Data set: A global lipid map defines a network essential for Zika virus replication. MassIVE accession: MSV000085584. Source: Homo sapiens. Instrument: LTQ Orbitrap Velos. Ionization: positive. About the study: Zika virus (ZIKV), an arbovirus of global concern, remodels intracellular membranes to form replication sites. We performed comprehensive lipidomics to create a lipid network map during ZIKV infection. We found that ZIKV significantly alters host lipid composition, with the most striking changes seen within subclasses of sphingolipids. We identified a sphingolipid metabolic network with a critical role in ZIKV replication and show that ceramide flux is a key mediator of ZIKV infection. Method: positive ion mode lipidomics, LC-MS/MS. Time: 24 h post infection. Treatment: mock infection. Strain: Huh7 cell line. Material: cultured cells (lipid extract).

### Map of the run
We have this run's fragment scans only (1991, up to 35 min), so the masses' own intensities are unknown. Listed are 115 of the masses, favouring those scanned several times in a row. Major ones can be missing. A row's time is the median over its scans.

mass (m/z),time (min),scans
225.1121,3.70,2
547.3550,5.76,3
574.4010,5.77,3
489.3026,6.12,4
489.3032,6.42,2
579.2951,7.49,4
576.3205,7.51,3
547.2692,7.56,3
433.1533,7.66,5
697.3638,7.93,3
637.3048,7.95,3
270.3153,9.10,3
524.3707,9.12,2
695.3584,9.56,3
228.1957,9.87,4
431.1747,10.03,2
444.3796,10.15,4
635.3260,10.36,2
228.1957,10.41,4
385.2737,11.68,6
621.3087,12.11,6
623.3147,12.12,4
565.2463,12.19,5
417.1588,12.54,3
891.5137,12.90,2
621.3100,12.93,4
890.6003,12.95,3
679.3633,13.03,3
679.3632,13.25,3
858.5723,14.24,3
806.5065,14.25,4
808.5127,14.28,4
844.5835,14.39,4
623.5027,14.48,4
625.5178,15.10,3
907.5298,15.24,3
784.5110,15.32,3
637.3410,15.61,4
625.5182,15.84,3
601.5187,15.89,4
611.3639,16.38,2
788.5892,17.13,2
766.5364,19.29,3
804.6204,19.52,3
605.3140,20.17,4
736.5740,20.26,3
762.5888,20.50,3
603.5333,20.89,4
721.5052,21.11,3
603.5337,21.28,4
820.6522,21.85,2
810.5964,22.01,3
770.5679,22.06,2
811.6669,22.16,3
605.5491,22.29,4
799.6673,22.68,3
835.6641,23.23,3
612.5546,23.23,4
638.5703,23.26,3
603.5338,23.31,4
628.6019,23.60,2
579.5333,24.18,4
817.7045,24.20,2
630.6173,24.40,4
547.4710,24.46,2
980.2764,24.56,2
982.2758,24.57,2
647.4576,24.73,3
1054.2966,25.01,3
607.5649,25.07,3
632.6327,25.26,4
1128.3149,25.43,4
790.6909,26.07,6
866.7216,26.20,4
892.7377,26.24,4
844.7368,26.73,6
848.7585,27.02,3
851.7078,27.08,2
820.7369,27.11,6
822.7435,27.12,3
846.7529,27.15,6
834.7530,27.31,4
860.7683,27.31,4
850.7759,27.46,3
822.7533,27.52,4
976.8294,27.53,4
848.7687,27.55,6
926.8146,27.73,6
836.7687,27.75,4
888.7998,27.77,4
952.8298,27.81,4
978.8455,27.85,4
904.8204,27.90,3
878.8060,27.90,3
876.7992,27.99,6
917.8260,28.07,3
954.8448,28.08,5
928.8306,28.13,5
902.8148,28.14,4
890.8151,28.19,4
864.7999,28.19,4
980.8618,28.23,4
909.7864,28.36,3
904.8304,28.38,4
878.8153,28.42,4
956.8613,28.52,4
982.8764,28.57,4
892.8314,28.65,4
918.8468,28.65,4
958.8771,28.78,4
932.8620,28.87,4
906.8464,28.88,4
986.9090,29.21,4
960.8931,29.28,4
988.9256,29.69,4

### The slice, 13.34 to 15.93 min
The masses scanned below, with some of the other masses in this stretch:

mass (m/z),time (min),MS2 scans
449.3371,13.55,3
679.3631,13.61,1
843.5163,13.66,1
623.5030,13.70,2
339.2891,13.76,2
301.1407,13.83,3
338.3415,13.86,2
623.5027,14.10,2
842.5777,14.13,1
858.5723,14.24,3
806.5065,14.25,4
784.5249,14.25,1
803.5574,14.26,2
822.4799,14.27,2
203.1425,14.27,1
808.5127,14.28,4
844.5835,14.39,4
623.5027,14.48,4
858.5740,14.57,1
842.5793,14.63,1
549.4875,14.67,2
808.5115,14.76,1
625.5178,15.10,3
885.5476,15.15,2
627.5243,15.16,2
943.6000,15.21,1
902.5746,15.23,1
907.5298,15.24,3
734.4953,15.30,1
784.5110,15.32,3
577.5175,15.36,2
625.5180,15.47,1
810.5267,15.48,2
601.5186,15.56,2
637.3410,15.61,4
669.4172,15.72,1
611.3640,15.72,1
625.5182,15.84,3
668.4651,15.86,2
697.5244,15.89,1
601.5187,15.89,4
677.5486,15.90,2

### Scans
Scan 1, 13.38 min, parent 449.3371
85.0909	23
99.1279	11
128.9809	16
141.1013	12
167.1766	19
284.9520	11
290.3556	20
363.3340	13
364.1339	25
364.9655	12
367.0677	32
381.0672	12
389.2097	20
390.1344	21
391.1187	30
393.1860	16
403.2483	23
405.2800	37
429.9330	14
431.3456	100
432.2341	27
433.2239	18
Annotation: Ion formula probably C26H45N2O4+. This scan alone may not settle the call. Some main peaks are unassigned, so the spectrum may be mixed.

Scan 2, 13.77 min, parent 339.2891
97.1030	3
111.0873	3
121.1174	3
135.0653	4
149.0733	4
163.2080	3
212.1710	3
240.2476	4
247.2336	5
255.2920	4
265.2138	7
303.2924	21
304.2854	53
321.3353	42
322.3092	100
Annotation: Ion formula probably C21H39O3+. This scan alone may not settle the call. Some main peaks are unassigned, so the spectrum may be mixed.

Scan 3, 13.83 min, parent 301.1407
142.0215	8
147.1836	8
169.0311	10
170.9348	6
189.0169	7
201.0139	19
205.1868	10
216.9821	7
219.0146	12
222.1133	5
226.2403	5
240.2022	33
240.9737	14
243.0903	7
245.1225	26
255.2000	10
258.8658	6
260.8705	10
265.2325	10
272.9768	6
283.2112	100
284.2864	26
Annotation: Composition C16H22NaO4+; not identified further. This ion alone may not settle the call.

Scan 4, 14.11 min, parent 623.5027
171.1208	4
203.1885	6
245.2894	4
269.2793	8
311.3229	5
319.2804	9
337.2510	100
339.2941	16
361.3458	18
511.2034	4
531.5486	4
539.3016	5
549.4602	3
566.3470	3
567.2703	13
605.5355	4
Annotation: Ion formula probably C41H67O4+.

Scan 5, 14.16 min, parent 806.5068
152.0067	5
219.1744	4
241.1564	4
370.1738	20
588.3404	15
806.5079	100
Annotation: Tentatively CC(C)Cc1cc(Cn2c(=O)n(Cc3cc(CC(C)C)c(O)c(C(C)(C)C)c3)c(=O)n(Cc3cc(CC(C)C)c(O)c(C(C)(C)C)c3)c2=O)cc(C(C)(C)C)c1O or a related isomer (C48H69N3O6, [M+Na]+). Likely class: Benzene and substituted derivatives.
Peaks: 152.0067: C3H3N3NaO3+; 219.1744: C15H23O+; 241.1564: C15H22NaO+; 370.1738: C18H25N3NaO4+; 588.3404: C33H47N3NaO5+; 806.5079: C48H69N3NaO6+ (precursor)

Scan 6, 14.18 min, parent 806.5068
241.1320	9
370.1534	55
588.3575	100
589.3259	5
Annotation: C48H69N3NaO6+; most likely C48H69N3O6 as [M+Na]+. No structure assigned. This scan alone may not settle the call.
Peaks: 241.1320: C13H18N2NaO+

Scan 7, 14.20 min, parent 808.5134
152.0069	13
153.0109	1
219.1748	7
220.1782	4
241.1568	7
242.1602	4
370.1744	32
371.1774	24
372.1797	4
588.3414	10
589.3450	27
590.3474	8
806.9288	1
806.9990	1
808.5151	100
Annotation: Ion formula probably C48H69N3NaO6+. What was isolated is the M+2 isotope of that ion.

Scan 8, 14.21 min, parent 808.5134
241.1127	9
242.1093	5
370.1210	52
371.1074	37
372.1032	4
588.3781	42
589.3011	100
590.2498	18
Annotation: Ion formula probably C48H69N3NaO6+. What was isolated is the M+2 isotope of that ion.

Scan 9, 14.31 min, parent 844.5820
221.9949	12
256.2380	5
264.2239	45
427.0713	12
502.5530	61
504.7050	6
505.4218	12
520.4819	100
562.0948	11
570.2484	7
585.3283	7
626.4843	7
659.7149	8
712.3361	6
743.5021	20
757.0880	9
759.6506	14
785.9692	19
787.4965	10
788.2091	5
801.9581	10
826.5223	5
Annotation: Ion formula probably C49H83NO8P+. This scan alone may not settle the call.

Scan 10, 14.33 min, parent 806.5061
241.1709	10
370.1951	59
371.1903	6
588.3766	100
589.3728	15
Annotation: C48H69N3NaO6+; most likely C48H69N3O6 as [M+Na]+. No structure assigned. Likely class: Benzene and substituted derivatives. This scan alone may not settle the call.
Peaks: 370.1951: C15H29N3NaO6+; 588.3766: C34H51N3NaO4+; 589.3728: C35H52NNaO5+•

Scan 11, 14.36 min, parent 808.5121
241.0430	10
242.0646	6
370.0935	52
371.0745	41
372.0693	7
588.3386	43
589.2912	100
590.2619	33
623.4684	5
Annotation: Ion formula probably C48H69N3NaO6+. What was isolated is the M+2 isotope of that ion.

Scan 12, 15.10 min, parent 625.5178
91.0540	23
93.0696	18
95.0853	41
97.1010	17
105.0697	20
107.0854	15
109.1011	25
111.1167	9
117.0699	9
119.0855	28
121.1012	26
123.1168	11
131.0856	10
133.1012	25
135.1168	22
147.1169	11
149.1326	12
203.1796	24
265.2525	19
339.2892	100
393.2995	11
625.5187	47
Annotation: Composition C41H69O4+; not identified further. Likely class: Glycerolipids.
Peaks: 91.0540: C7H7+; 93.0696: C7H9+; 95.0853: C7H11+; 97.1010: C7H13+; 105.0697: C8H9+; 107.0854: C8H11+; 109.1011: C8H13+; 111.1167: C8H15+; 117.0699: C9H9+; 119.0855: C9H11+; 121.1012: C9H13+; 123.1168: C9H15+; 131.0856: C10H11+; 133.1012: C10H13+; 135.1168: C10H15+; 147.1169: C11H15+; 149.1326: C11H17+; 203.1796: C15H23+; 265.2525: C18H33O+; 339.2892: C21H39O3+; 393.2995: C24H41O4+; 625.5187: C41H69O4+ (precursor)

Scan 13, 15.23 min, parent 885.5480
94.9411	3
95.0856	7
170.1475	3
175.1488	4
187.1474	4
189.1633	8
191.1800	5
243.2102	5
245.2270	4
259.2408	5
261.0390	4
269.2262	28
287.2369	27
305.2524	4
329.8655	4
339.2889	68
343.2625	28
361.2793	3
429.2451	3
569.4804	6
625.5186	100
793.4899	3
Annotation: C47H82O13P+; most likely C47H81O13P as [M+H]+. No structure assigned. Likely class: Glycerophospholipids.
Peaks: 95.0856: C7H11+; 187.1474: C14H19+; 189.1633: C14H21+; 191.1800: C14H23+; 243.2102: C18H27+; 269.2262: C20H29+; 287.2369: C20H31O+; 339.2889: C21H39O3+; 343.2625: C23H35O2+; 625.5186: C41H69O4+

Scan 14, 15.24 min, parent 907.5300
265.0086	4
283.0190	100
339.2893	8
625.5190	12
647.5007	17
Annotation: C47H81NaO13P+; most likely C47H81O13P as [M+Na]+. No structure assigned. Likely class: Glycerophospholipids.
Peaks: 283.0190: C6H13NaO9P+; 339.2893: C21H39O3+; 625.5190: C41H69O4+

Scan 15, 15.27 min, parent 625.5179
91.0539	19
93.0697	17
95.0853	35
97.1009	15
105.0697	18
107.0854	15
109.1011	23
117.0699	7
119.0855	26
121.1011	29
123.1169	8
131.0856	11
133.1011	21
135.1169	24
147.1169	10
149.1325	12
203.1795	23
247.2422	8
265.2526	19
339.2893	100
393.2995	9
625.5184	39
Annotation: Composition C41H69O4+; not identified further. Likely class: Glycerolipids.
Peaks: 91.0539: C7H7+; 93.0697: C7H9+; 95.0853: C7H11+; 97.1009: C7H13+; 105.0697: C8H9+; 107.0854: C8H11+; 109.1011: C8H13+; 117.0699: C9H9+; 119.0855: C9H11+; 121.1011: C9H13+; 123.1169: C9H15+; 131.0856: C10H11+; 133.1011: C10H13+; 135.1169: C10H15+; 147.1169: C11H15+; 149.1325: C11H17+; 203.1795: C15H23+; 247.2422: C18H31+; 265.2526: C18H33O+; 339.2893: C21H39O3+; 393.2995: C24H41O4+; 625.5184: C41H69O4+ (precursor)

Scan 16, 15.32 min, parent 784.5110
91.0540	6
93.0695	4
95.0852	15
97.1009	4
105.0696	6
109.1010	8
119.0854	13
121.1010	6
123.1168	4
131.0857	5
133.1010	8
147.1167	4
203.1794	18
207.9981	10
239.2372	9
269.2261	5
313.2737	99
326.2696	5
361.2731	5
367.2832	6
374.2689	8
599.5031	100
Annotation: phosphatidylserine; PS 36:4; C42H74NO10P; [M+H]+.
Peaks: 91.0540: C7H7+; 93.0695: C7H9+; 95.0852: C7H11+; 97.1009: C7H13+; 105.0696: C8H9+; 109.1010: C8H13+; 119.0854: C9H11+; 121.1010: C9H13+; 123.1168: C9H15+; 131.0857: C10H11+; 133.1010: C10H13+; 147.1167: C11H15+; 203.1794: C15H23+; 239.2372: C16H31O+; 269.2261: C20H29+; 313.2737: C19H37O3+; 326.2696: C19H36NO3+; 361.2731: C23H37O3+; 367.2832: C22H39O4+; 374.2689: C23H36NO3+; 599.5031: C39H67O4+

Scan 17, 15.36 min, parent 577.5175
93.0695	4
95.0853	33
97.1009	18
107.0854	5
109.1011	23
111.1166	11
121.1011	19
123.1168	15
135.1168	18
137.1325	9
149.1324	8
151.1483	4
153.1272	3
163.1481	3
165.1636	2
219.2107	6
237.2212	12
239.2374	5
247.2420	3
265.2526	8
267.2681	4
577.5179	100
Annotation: Composition C37H69O4+; not identified further.
Peaks: 93.0695: C7H9+; 95.0853: C7H11+; 97.1009: C7H13+; 107.0854: C8H11+; 109.1011: C8H13+; 111.1166: C8H15+; 121.1011: C9H13+; 123.1168: C9H15+; 135.1168: C10H15+; 137.1325: C10H17+; 149.1324: C11H17+; 151.1483: C11H19+; 153.1272: C10H17O+; 163.1481: C12H19+; 165.1636: C12H21+; 219.2107: C16H27+; 237.2212: C16H29O+; 239.2374: C16H31O+; 247.2420: C18H31+; 265.2526: C18H33O+; 267.2681: C18H35O+; 577.5179: C37H69O4+ (precursor)

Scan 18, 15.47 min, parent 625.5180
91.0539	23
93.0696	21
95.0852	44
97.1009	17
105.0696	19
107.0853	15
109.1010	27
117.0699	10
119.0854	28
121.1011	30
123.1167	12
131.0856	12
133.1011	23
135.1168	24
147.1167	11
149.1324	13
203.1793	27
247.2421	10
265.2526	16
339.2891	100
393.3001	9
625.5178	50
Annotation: C41H69O4+; most likely C41H70O5 as [M+H-H2O]+. No structure assigned. Likely class: Glycerolipids.
Peaks: 91.0539: C7H7+; 93.0696: C7H9+; 95.0852: C7H11+; 97.1009: C7H13+; 105.0696: C8H9+; 107.0853: C8H11+; 109.1010: C8H13+; 117.0699: C9H9+; 119.0854: C9H11+; 121.1011: C9H13+; 123.1167: C9H15+; 131.0856: C10H11+; 133.1011: C10H13+; 135.1168: C10H15+; 147.1167: C11H15+; 149.1324: C11H17+; 203.1793: C15H23+; 247.2421: C18H31+; 265.2526: C18H33O+; 339.2891: C21H39O3+; 393.3001: C24H41O4+; 625.5178: C41H69O4+ (precursor)

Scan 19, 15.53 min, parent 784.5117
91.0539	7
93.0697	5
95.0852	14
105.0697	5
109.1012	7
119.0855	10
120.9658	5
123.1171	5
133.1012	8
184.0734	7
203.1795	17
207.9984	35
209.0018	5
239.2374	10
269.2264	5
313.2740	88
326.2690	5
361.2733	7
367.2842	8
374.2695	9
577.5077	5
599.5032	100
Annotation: Lipid: PS 36:4 (C42H74NO10P, [M+H]+).
Peaks: 91.0539: C7H7+; 93.0697: C7H9+; 95.0852: C7H11+; 105.0697: C8H9+; 109.1012: C8H13+; 119.0855: C9H11+; 123.1171: C9H15+; 133.1012: C10H13+; 203.1795: C15H23+; 239.2374: C16H31O+; 269.2264: C20H29+; 313.2740: C19H37O3+; 326.2690: C19H36NO3+; 361.2733: C23H37O3+; 367.2842: C22H39O4+; 374.2695: C23H36NO3+; 599.5032: C39H67O4+

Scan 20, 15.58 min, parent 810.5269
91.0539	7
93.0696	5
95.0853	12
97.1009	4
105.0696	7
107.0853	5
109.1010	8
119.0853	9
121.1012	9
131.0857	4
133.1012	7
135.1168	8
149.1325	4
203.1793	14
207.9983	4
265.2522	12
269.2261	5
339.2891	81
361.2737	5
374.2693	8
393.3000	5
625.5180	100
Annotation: Lipid: PS 38:5 (C44H76NO10P, [M+H]+).
Peaks: 91.0539: C7H7+; 93.0696: C7H9+; 95.0853: C7H11+; 97.1009: C7H13+; 105.0696: C8H9+; 107.0853: C8H11+; 109.1010: C8H13+; 119.0853: C9H11+; 121.1012: C9H13+; 131.0857: C10H11+; 133.1012: C10H13+; 135.1168: C10H15+; 149.1325: C11H17+; 203.1793: C15H23+; 265.2522: C18H33O+; 269.2261: C20H29+; 339.2891: C21H39O3+; 361.2737: C23H37O3+; 374.2693: C23H36NO3+; 393.3000: C24H41O4+

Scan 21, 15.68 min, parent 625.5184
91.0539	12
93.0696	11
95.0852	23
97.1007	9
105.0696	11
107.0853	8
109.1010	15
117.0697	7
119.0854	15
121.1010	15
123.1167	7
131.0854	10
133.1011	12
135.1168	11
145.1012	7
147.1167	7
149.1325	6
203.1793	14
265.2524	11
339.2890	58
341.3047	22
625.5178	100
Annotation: C41H69O4+; most likely C41H70O5 as [M+H-H2O]+. No structure assigned. Likely class: Glycerolipids.
Peaks: 91.0539: C7H7+; 93.0696: C7H9+; 95.0852: C7H11+; 97.1007: C7H13+; 105.0696: C8H9+; 107.0853: C8H11+; 109.1010: C8H13+; 117.0697: C9H9+; 119.0854: C9H11+; 121.1010: C9H13+; 123.1167: C9H15+; 131.0854: C10H11+; 133.1011: C10H13+; 135.1168: C10H15+; 145.1012: C11H13+; 147.1167: C11H15+; 149.1325: C11H17+; 203.1793: C15H23+; 265.2524: C18H33O+; 339.2890: C21H39O3+; 341.3047: C21H41O3+; 625.5178: C41H69O4+ (precursor)

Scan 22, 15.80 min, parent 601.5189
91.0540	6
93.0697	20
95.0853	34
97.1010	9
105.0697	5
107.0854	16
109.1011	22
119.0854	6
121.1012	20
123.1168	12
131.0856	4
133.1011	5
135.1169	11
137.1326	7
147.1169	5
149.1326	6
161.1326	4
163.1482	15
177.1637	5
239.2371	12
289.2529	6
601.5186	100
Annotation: C39H69O4+; most likely C39H70O5 as [M+H-H2O]+. No structure assigned. Likely class: Glycerolipids.
Peaks: 91.0540: C7H7+; 93.0697: C7H9+; 95.0853: C7H11+; 97.1010: C7H13+; 105.0697: C8H9+; 107.0854: C8H11+; 109.1011: C8H13+; 119.0854: C9H11+; 121.1012: C9H13+; 123.1168: C9H15+; 131.0856: C10H11+; 133.1011: C10H13+; 135.1169: C10H15+; 137.1326: C10H17+; 147.1169: C11H15+; 149.1326: C11H17+; 161.1326: C12H17+; 163.1482: C12H19+; 177.1637: C13H21+; 239.2371: C16H31O+; 289.2529: C20H33O+; 601.5186: C39H69O4+ (precursor)

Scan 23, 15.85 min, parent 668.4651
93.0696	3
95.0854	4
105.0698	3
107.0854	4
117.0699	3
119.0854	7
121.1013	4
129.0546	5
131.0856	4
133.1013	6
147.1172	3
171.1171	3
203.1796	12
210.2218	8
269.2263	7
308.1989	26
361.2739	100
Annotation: Composition C37H67NO7P+; not identified further.
Peaks: 119.0854: C9H11+; 121.1013: C9H13+; 129.0546: C6H9O3+; 131.0856: C10H11+; 133.1013: C10H13+; 203.1796: C15H23+; 210.2218: C14H28N+; 269.2263: C20H29+; 308.1989: C14H31NO4P+; 361.2739: C23H37O3+

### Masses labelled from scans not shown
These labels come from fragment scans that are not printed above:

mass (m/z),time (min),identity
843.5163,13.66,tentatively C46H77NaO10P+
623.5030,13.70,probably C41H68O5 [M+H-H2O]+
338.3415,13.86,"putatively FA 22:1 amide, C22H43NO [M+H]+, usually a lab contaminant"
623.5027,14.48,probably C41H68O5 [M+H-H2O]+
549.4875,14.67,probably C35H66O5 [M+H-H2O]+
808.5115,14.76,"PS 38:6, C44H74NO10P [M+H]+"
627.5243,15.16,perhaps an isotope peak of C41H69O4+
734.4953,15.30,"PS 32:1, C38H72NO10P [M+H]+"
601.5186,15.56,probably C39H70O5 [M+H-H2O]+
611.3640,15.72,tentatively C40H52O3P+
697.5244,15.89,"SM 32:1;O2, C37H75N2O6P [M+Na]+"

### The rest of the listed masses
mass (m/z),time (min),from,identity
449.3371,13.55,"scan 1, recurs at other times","tentatively C26H45N2O4+ (the spectrum may be mixed) (perhaps background, or a peak's tail)"
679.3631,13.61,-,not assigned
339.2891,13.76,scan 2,tentatively C21H39O3+ (the spectrum may be mixed)
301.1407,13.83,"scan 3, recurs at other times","probably C16H22NaO4+ (perhaps background, or a peak's tail)"
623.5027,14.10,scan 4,tentatively C41H67O4+
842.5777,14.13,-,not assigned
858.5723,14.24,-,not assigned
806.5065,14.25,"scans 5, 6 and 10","tentatively CC(C)Cc1cc(Cn2c(=O)n(Cc3cc(CC(C)C)c(O)c(C(C)(C)C)c3)c(=O)n(Cc3cc(CC(C)C)c(O)c(C(C)(C)C)c3)c2=O)cc(C(C)(C)C)c1O or an isomer, C48H69N3O6 [M+Na]+, usually a lab contaminant"
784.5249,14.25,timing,"probably [M+H]+ of the molecule that gives 806.5065 (C48H69N3O6), usually a lab contaminant"
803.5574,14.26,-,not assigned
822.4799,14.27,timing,"probably [M+K]+ of the molecule that gives 806.5065 (C48H69N3O6), usually a lab contaminant"
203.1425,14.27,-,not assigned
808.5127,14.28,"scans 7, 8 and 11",perhaps an isotope peak of C48H69N3NaO6+
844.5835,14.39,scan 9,tentatively C49H83NO8P+
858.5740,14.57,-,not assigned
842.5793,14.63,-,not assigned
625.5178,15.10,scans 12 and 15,C41H69O4+
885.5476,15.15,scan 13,probably C47H81O13P [M+H]+
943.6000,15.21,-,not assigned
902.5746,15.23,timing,probably [M+NH4]+ of the molecule that gives 907.5298 (C47H81O13P)
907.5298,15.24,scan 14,probably C47H81O13P [M+Na]+
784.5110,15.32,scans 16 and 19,"PS 36:4, C42H74NO10P [M+H]+"
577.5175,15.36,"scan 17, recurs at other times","C37H69O4+ (perhaps background, or a peak's tail)"
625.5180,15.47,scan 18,probably C41H70O5 [M+H-H2O]+
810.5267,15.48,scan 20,"PS 38:5, C44H76NO10P [M+H]+"
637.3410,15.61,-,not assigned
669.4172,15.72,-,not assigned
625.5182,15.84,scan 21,probably C41H70O5 [M+H-H2O]+
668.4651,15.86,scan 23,C37H67NO7P+
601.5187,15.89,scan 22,probably C39H70O5 [M+H-H2O]+
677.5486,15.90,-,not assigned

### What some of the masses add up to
- At 14.25 min, 3 masses probably come from one molecule, tentatively CC(C)Cc1cc(Cn2c(=O)n(Cc3cc(CC(C)C)c(O)c(C(C)(C)C)c3)c(=O)n(Cc3cc(CC(C)C)c(O)c(C(C)(C)C)c3)c2=O)cc(C(C)(C)C)c1O or an isomer (C48H69N3O6), usually a lab contaminant: 806.5065 [M+Na]+, 784.5249 [M+H]+ and 822.4799 [M+K]+.
- At 15.24 min, 2 masses probably come from one molecule, C47H81O13P: 907.5298 [M+Na]+ and 902.5746 [M+NH4]+.